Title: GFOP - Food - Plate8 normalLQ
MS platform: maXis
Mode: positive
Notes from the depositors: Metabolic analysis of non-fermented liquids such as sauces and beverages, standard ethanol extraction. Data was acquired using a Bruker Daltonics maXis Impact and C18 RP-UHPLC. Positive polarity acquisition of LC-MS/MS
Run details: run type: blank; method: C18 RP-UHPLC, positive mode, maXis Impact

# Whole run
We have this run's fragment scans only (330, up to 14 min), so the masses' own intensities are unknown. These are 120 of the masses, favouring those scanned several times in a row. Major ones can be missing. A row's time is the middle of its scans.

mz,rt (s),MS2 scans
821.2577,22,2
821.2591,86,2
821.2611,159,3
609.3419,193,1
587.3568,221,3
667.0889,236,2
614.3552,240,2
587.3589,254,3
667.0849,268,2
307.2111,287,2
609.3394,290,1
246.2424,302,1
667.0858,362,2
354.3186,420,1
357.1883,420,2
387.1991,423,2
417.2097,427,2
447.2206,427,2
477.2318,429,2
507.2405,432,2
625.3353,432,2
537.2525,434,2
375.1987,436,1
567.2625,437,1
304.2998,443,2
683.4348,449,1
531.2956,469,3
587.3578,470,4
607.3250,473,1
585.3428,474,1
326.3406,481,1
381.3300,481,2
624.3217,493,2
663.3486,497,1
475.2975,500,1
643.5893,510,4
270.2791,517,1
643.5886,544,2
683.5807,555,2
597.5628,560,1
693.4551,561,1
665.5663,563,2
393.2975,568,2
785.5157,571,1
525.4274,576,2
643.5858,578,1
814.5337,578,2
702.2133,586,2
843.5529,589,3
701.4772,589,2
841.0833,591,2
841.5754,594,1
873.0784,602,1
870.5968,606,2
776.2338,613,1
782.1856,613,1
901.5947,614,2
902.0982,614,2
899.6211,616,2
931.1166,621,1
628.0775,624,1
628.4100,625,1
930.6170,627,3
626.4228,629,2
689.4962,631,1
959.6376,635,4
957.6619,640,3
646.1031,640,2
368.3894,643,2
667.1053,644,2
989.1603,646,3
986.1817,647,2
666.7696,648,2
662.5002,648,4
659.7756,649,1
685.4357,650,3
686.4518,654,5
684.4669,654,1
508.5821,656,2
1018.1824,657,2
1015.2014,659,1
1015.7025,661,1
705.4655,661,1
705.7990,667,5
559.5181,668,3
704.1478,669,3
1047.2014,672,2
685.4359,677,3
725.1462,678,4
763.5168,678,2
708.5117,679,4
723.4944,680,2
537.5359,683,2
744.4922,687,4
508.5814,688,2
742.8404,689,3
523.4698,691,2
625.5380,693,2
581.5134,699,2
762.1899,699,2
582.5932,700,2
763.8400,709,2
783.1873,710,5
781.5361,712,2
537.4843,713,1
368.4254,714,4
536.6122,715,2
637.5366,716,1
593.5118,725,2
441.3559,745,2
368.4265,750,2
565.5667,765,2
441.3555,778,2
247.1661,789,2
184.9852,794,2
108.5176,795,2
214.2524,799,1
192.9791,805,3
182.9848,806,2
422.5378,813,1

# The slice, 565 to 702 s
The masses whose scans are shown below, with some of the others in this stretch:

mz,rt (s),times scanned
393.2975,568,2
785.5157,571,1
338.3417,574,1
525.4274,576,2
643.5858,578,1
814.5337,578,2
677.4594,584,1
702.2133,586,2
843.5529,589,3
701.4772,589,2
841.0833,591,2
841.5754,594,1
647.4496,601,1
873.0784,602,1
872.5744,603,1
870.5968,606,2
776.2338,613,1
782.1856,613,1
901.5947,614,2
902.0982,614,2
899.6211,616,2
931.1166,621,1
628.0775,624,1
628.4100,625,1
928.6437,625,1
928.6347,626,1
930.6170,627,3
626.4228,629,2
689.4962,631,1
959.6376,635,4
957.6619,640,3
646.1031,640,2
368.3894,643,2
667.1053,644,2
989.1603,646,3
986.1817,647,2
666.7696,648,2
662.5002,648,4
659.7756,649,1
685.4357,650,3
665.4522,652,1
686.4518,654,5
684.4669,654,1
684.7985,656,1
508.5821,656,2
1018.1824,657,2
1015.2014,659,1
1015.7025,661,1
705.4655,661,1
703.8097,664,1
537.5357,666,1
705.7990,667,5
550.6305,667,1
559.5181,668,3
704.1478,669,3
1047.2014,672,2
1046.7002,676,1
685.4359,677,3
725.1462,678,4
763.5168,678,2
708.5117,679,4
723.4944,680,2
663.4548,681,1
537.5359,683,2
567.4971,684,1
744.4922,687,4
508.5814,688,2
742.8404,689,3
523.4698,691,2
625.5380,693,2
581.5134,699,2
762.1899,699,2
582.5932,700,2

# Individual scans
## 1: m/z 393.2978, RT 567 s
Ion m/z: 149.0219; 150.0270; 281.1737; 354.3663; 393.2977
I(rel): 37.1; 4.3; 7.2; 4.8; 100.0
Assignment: [M+Na]+ of C22H42O4; a weak lead is Di(2-ethylhexyl) adipate, CCCCC(CC)COC(=O)CCCCC(=O)OCC(CC)CCCC or something close to it. Confidence 0.52.
Annotated peaks: 281.1737 C14H26NaO4+ loss of C8H16 | 393.2977 C22H42NaO4+ precursor
Ranked candidates for C22H42O4 [M+Na]+: Di(2-ethylhexyl) adipate, CCCCC(CC)COC(=O)CCCCC(=O)OCC(CC)CCCC: 0.48 | Dioctyl adipate, CCCCCCCCOC(=O)CCCCC(=O)OCCCCCCCC: 0.10 | none of these: 0.42

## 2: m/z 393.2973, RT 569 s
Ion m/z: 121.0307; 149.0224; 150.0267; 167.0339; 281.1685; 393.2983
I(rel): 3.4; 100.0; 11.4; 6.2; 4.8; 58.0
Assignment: Ion C22H42NaO4+, likely [M+Na]+ of C22H42O4; structure open.

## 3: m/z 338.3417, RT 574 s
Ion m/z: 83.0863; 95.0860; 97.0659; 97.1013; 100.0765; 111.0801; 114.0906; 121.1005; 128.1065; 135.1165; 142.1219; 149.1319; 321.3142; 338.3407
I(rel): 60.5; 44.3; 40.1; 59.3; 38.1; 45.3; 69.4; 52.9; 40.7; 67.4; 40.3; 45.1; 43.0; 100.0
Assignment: Ion C22H44NO+, likely [M+H]+ of C22H43NO; structure open. Confidence 0.97.
Annotated peaks: 83.0863 C6H11+ | 95.0860 C7H11+ | 97.1013 C7H13+ | 100.0765 C5H10NO+ | 111.0801 C7H11O+ | 114.0906 C6H12NO+ | 121.1005 C9H13+ | 128.1065 C7H14NO+ | 135.1165 C10H15+ | 142.1219 C8H16NO+ loss of C14H28 | 149.1319 C11H17+ | 321.3142 C22H41O+ loss of NH3 | 338.3407 C22H44NO+ precursor

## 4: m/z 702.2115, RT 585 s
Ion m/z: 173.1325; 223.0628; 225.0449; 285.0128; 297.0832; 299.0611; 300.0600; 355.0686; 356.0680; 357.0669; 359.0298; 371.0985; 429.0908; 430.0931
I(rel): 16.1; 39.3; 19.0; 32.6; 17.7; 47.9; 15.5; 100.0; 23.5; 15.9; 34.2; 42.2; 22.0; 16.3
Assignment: Reads as siloxane background ion. Confidence 0.95.

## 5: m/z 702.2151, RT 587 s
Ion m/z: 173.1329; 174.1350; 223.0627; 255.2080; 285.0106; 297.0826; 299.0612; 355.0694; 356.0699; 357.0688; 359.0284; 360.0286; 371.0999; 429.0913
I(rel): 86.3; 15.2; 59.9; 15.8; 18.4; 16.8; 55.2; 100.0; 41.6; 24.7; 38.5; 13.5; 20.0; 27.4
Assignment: By mass alone: 173.1329 C13H17+. No confident formula. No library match.

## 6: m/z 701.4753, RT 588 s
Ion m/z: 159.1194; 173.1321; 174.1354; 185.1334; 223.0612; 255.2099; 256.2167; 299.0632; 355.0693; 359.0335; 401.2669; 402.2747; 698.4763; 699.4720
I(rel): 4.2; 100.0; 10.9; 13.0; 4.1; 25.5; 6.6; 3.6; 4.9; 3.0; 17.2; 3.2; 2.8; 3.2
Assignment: Ion C45H65O6+, likely [M+H]+ of C45H64O6; structure open. Confidence 0.81.
Annotated peaks: 173.1321 C13H17+ | 185.1334 C14H17+ | 223.0612 C11H11O5+ | 255.2099 C19H27+ | 401.2669 C25H37O4+
Ranked candidates for C45H64O6 [M+H]+: CC(C)c1ccc2c(c1)CCC1C(C)(C(=O)OCC(CO)(CO)COC(=O)C3(C)CCCC4(C)c5ccc(C(C)C)cc5CCC34)CCCC21C: 0.49 | CC(C)c1ccc2c(c1)CCC1CC(C)(C(=O)OCC(CO)(CO)COC(=O)C3(C)CCC4(C)c5ccc(C(C)C)cc5CCC4C3)CCC21C: 0.08 | CC(C)c1ccc2c(c1)CCC1C(C)C(C(=O)OCC(CO)(CO)COC(=O)C3(C)CCCC4(C)c5ccc(C(C)C)cc5CCC34)CCC21C: 0.04 | none of these: 0.39

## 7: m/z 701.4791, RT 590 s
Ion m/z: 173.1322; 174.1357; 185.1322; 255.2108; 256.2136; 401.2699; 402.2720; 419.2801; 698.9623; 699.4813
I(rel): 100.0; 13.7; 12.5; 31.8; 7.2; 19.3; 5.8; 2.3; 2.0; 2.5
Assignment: Ion C45H65O6+, likely [M+H]+ of C45H64O6; structure open. Confidence 0.82.
Annotated peaks: 173.1322 C13H17+ | 185.1322 C14H17+ | 255.2108 C19H27+ | 401.2699 C25H37O4+
Ranked candidates for C45H64O6 [M+H]+: CC(C)c1ccc2c(c1)CCC1C(C)(C(=O)OCC(CO)(CO)COC(=O)C3(C)CCCC4(C)c5ccc(C(C)C)cc5CCC34)CCCC21C: 0.49 | CC(C)c1ccc2c(c1)CCC1CC(C)(C(=O)OCC(CO)(CO)COC(=O)C3(C)CCC4(C)c5ccc(C(C)C)cc5CCC4C3)CCC21C: 0.08 | CC(C)c1ccc2c(c1)CCC1C(C)C(C(=O)OCC(CO)(CO)COC(=O)C3(C)CCCC4(C)c5ccc(C(C)C)cc5CCC34)CCC21C: 0.04 | none of these: 0.39

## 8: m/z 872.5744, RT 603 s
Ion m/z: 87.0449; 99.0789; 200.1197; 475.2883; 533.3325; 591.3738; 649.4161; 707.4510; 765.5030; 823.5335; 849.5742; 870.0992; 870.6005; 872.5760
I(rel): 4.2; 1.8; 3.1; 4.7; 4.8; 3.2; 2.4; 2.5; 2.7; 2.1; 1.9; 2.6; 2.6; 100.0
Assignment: By mass alone: 87.0449 C4H7O2+. No confident formula. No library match.

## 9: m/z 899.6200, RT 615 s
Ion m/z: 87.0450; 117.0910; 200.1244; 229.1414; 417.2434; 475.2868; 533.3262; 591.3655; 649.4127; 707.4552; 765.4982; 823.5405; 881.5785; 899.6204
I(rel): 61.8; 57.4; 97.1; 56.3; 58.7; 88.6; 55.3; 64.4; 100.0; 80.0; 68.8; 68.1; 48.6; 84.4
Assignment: By mass alone: 87.0450 C4H7O2+. No confident formula. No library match.

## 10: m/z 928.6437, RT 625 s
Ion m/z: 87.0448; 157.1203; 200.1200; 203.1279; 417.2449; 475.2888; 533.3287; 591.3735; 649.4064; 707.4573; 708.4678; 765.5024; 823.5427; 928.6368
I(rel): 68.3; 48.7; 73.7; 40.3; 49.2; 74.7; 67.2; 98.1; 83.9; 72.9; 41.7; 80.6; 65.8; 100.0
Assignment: By mass alone: 87.0448 C4H7O2+. No confident formula. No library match.

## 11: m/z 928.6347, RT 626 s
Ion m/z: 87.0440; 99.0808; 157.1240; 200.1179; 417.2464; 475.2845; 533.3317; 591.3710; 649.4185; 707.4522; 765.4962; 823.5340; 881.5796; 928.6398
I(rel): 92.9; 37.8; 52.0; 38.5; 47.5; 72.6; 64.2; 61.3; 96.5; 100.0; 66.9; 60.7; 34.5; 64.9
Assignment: By mass alone: 99.0808 C6H11O+, 87.0440 C4H7O2+. No confident formula. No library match.

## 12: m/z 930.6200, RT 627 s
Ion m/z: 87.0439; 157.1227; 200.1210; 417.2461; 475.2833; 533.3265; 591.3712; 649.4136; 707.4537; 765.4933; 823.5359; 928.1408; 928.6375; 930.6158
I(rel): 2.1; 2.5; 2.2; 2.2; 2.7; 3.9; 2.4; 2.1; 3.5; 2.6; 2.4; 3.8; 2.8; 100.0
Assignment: By mass alone: 157.1227 C9H17O2+, 87.0439 C4H7O2+. No confident formula. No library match.

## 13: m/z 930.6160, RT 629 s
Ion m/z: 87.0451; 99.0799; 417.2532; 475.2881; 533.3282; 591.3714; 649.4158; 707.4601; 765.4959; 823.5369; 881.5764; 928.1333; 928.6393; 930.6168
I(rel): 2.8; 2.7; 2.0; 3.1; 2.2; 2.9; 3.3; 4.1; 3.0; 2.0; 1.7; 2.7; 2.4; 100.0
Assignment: No confident formula. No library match.

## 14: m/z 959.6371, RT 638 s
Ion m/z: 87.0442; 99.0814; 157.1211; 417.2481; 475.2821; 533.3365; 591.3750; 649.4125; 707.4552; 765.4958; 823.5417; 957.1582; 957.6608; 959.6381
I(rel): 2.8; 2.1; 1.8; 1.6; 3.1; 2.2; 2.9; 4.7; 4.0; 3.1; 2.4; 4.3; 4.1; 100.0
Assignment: By mass alone: 87.0442 C4H7O2+. No confident formula. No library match.

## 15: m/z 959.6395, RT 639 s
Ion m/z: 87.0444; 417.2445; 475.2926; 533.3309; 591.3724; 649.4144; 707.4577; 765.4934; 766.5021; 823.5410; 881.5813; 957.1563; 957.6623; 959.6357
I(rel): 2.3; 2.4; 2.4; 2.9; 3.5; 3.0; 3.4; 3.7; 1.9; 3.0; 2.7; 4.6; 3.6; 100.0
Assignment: By mass alone: 87.0444 C4H7O2+. No confident formula. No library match.

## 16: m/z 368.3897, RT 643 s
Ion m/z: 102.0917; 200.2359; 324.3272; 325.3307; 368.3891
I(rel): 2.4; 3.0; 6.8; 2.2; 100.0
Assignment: Tentative composition C24H50NO+. Confidence 0.75.
Annotated peaks: 102.0917 C5H12NO+ | 324.3272 C21H42NO+ loss of C3H8 | 368.3891 C24H50NO+ precursor

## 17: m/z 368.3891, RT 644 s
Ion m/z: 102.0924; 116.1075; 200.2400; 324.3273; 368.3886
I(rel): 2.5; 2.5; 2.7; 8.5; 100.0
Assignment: Ion formula C24H50NO+; adduct and structure open. Confidence 0.93.
Annotated peaks: 116.1075 C6H14NO+ | 324.3273 C21H42NO+ loss of C3H8 | 368.3886 C24H50NO+ precursor
Ranked candidates: N-ethyldocosanamide, CCCCCCCCCCCCCCCCCCCCCC(=O)NCC as [M+H]+: 0.12 | 4-ethyl-4-octadecylmorpholin-4-ium, CCCCCCCCCCCCCCCCCC[N+]1(CC)CCOCC1 as [M]+: 0.06 | N-octadecylhexanamide, CCCCCCCCCCCCCCCCCCNC(=O)CCCCC as [M+H]+: 0.05 | N-dodecyldodecanamide, CCCCCCCCCCCCNC(=O)CCCCCCCCCCC as [M+H]+: 0.04 | none of these: 0.73

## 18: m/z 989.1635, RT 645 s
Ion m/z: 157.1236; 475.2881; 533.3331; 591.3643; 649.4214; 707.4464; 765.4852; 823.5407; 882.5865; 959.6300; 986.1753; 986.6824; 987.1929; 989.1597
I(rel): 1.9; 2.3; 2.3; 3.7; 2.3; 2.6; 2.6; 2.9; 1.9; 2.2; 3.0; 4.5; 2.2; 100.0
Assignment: No confident formula. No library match.

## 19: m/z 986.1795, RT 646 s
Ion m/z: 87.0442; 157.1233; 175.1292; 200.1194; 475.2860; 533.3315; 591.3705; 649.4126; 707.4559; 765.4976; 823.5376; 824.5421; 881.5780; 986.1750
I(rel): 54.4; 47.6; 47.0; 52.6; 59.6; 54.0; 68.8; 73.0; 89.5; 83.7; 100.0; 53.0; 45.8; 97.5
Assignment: By mass alone: 87.0442 C4H7O2+. No confident formula. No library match.

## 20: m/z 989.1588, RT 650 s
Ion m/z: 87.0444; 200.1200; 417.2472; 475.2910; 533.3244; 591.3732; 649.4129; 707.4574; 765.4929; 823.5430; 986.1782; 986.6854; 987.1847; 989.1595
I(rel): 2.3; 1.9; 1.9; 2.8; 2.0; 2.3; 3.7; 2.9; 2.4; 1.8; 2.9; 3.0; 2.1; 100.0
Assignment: By mass alone: 87.0444 C4H7O2+. No confident formula. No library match.

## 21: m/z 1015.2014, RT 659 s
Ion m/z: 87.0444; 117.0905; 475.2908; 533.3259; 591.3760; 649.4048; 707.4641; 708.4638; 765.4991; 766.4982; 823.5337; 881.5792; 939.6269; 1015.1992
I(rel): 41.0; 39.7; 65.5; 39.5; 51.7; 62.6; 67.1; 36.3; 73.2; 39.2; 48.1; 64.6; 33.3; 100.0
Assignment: By mass alone: 87.0444 C4H7O2+. No confident formula. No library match.

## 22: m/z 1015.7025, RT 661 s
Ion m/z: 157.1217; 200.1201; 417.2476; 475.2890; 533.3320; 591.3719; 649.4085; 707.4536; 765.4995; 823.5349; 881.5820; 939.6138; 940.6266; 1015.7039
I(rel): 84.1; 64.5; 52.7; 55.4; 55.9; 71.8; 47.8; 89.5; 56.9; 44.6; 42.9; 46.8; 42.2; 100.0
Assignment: No confident formula. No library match.

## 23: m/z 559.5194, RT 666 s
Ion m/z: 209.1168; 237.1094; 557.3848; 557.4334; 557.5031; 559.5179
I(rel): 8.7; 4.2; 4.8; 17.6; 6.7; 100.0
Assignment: Ion formula C34H68N2NaO2+; adduct and structure open. This ion alone may not settle the call.

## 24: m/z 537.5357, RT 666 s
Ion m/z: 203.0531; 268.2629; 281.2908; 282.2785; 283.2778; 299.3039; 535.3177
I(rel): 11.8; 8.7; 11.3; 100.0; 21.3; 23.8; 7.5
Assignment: [M+H]+ of C34H68N2O2; a weak lead is N-[2-(hexadecanoylamino)ethyl]hexadecanamide, CCCCCCCCCCCCCCCC(=O)NCCNC(=O)CCCCCCCCCCCCCCC or something close to it. Confidence 0.67. Likely class: Fatty Acyls.
Annotated peaks: 268.2629 C17H34NO+ | 282.2785 C18H36NO+ | 299.3039 C18H39N2O+

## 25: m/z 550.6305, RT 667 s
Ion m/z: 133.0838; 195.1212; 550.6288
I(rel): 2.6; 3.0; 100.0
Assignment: Tentative composition C38H80N+. A better scan would help confirm this.

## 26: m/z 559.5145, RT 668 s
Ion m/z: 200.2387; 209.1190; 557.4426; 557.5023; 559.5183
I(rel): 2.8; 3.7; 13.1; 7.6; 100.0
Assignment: Comes out with scan 24, and together they fit one molecule, C34H68N2O2, as [M+H]+ there and [M+Na]+ here. So this ion is probably C34H68N2NaO2+.

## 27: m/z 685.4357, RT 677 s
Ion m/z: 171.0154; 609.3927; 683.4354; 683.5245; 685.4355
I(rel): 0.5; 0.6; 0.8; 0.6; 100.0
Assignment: Ion formula C42H63NaO4P+; adduct and structure open. This ion alone may not settle the call.

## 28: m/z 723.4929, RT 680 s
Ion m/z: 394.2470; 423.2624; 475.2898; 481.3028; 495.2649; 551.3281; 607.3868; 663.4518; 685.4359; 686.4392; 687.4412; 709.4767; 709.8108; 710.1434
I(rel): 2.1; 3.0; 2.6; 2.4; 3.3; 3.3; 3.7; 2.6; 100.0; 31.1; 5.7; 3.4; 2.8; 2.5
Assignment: Tentative composition C39H73NaO8P+. This ion alone may not settle the call. Much of the strong signal is not assigned to this ion.

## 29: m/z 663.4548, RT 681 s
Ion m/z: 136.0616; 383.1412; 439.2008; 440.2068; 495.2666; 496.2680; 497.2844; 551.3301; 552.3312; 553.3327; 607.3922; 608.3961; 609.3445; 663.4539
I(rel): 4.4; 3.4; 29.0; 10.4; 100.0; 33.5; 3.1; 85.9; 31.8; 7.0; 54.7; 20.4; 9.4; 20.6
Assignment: [M+H]+, C42H63O4P, CC(C)(C)c1cc(C(C)(C)C)ccc1OP(=O)(Oc1ccc(C(C)(C)C)cc1C(C)(C)C)Oc1ccc(C(C)(C)C)cc1C(C)(C)C, Tris(2,4-di-tert-butylphenyl)phosphate [level 2].
Annotated peaks: 383.1412 C22H24O4P+ | 439.2008 C26H32O4P+ | 495.2666 C30H40O4P+ loss of C12H24 | 551.3301 C34H48O4P+ loss of C8H16 | 607.3922 C38H56O4P+ loss of C4H8 | 663.4539 C42H64O4P+ precursor

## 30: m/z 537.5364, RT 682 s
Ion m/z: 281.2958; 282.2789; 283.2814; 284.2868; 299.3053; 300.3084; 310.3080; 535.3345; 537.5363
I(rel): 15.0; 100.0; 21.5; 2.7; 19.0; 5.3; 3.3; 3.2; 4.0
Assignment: [M+H]+ of C34H68N2O2; a weak lead is N-[2-(hexadecanoylamino)ethyl]hexadecanamide, CCCCCCCCCCCCCCCC(=O)NCCNC(=O)CCCCCCCCCCCCCCC or something close to it. Confidence 0.68.
Annotated peaks: 281.2958 C18H37N2+ | 282.2789 C18H36NO+ | 299.3053 C18H39N2O+ | 537.5363 C34H69N2O2+ precursor

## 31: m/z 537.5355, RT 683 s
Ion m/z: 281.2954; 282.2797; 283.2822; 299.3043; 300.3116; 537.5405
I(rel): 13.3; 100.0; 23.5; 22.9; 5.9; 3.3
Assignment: [M+H]+ of C34H68N2O2; a weak lead is N-[2-(hexadecanoylamino)ethyl]hexadecanamide, CCCCCCCCCCCCCCCC(=O)NCCNC(=O)CCCCCCCCCCCCCCC or something close to it. Confidence 0.68.
Annotated peaks: 281.2954 C18H37N2+ | 282.2797 C18H36NO+ | 299.3043 C18H39N2O+ | 537.5405 C34H69N2O2+ precursor

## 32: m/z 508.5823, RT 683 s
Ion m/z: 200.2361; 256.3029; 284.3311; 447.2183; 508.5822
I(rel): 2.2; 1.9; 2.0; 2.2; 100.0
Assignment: Ion formula C35H74N+; adduct and structure open. Confidence 0.97.
Annotated peaks: 200.2361 C13H30N+ | 284.3311 C19H42N+ | 508.5822 C35H74N+ precursor
Ranked candidates: N-hexadecyl-N-methyloctadecan-1-amine, CCCCCCCCCCCCCCCCCCN(C)CCCCCCCCCCCCCCCC as [M+H]+: 0.35 | heptadecyl-hexadecyl-dimethylazanium, CCCCCCCCCCCCCCCCC[N+](C)(C)CCCCCCCCCCCCCCCC as [M]+: 0.03 | none of these: 0.62

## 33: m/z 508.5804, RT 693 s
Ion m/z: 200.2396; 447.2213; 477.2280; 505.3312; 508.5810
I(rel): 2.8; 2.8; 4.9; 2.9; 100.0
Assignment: Ion formula C35H74N+; adduct and structure open. A better scan would help confirm this.

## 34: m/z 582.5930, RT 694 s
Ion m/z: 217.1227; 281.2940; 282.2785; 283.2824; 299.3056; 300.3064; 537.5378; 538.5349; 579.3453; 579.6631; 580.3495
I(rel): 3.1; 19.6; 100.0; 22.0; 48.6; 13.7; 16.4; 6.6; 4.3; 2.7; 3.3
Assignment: [M+NH4]+ of C36H72N2O2; probably N-[2-(hexadecanoylamino)ethyl]octadecanamide, CCCCCCCCCCCCCCCCCC(=O)NCCNC(=O)CCCCCCCCCCCCCCC or a near isomer. Confidence 0.71.
Annotated peaks: 281.2940 C18H37N2+ | 282.2785 C18H36NO+ | 299.3056 C18H39N2O+ | 537.5378 C34H69N2O2+ loss of C2H7N

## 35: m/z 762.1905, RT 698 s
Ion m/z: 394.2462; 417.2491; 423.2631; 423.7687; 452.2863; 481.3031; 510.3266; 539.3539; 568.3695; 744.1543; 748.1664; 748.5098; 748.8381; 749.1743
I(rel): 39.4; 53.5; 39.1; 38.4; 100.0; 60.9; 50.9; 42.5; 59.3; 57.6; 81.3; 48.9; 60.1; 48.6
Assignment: No confident formula. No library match.

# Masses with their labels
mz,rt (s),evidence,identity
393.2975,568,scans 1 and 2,"tentatively Di(2-ethylhexyl) adipate or an isomer, C22H42O4 [M+Na]+, usually a lab contaminant"
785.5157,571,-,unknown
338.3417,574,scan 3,probably C22H43NO [M+H]+
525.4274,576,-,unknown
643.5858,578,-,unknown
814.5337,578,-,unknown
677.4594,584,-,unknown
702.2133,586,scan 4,probably a siloxane background ion
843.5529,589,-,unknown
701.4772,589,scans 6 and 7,probably C45H64O6 [M+H]+
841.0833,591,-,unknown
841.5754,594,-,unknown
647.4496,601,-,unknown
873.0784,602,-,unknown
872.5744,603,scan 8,unknown
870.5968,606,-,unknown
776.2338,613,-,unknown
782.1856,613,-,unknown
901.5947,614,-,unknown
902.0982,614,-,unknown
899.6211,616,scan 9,unknown
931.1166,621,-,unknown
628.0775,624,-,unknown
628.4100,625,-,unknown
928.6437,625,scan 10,unknown
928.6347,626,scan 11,unknown
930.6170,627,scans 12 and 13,unknown
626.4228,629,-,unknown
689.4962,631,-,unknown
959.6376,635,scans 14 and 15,unknown
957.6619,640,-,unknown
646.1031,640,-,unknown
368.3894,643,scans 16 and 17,tentatively C24H50NO+
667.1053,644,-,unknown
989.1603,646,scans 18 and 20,unknown
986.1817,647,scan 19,unknown
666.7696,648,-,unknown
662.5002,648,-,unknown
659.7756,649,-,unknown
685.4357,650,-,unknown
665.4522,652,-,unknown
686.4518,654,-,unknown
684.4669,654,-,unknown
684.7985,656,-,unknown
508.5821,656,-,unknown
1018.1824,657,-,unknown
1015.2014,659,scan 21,unknown
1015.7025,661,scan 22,unknown
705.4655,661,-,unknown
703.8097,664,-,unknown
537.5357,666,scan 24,"tentatively N-[2-(hexadecanoylamino)ethyl]hexadecanamide or an isomer, C34H68N2O2 [M+H]+, usually a lab contaminant"
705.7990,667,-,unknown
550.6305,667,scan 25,tentatively C38H80N+
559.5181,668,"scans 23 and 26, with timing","probably [M+Na]+ of the molecule that gives 537.5357 (tentatively N-[2-(hexadecanoylamino)ethyl]hexadecanamide or an isomer), usually a lab contaminant"
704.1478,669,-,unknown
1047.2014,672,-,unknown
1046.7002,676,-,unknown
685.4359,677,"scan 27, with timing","probably [M+Na]+ of the molecule that gives 663.4548 (putatively Tris(2,4-di-tert-butylphenyl)phosphate), usually a lab contaminant"
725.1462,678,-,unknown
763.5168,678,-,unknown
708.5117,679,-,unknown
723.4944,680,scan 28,tentatively C39H73NaO8P+ (the spectrum may be mixed)
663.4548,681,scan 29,"putatively Tris(2,4-di-tert-butylphenyl)phosphate, C42H63O4P [M+H]+, usually a lab contaminant"
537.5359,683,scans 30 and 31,"tentatively N-[2-(hexadecanoylamino)ethyl]hexadecanamide or an isomer, C34H68N2O2 [M+H]+, usually a lab contaminant"
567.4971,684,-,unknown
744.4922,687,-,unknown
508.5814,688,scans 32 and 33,C35H74N+
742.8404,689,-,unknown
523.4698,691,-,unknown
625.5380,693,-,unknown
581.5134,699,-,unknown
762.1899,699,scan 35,unknown
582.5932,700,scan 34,"likely N-[2-(hexadecanoylamino)ethyl]octadecanamide or an isomer, C36H72N2O2 [M+NH4]+, usually a lab contaminant"

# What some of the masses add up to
- At 666 s, 2 masses probably come from one molecule, tentatively N-[2-(hexadecanoylamino)ethyl]hexadecanamide or an isomer (C34H68N2O2), usually a lab contaminant: 537.5357 [M+H]+ and 559.5181 [M+Na]+.
- At 681 s, 2 masses probably come from one molecule, putatively Tris(2,4-di-tert-butylphenyl)phosphate (C42H63O4P), usually a lab contaminant: 663.4548 [M+H]+ and 685.4359 [M+Na]+.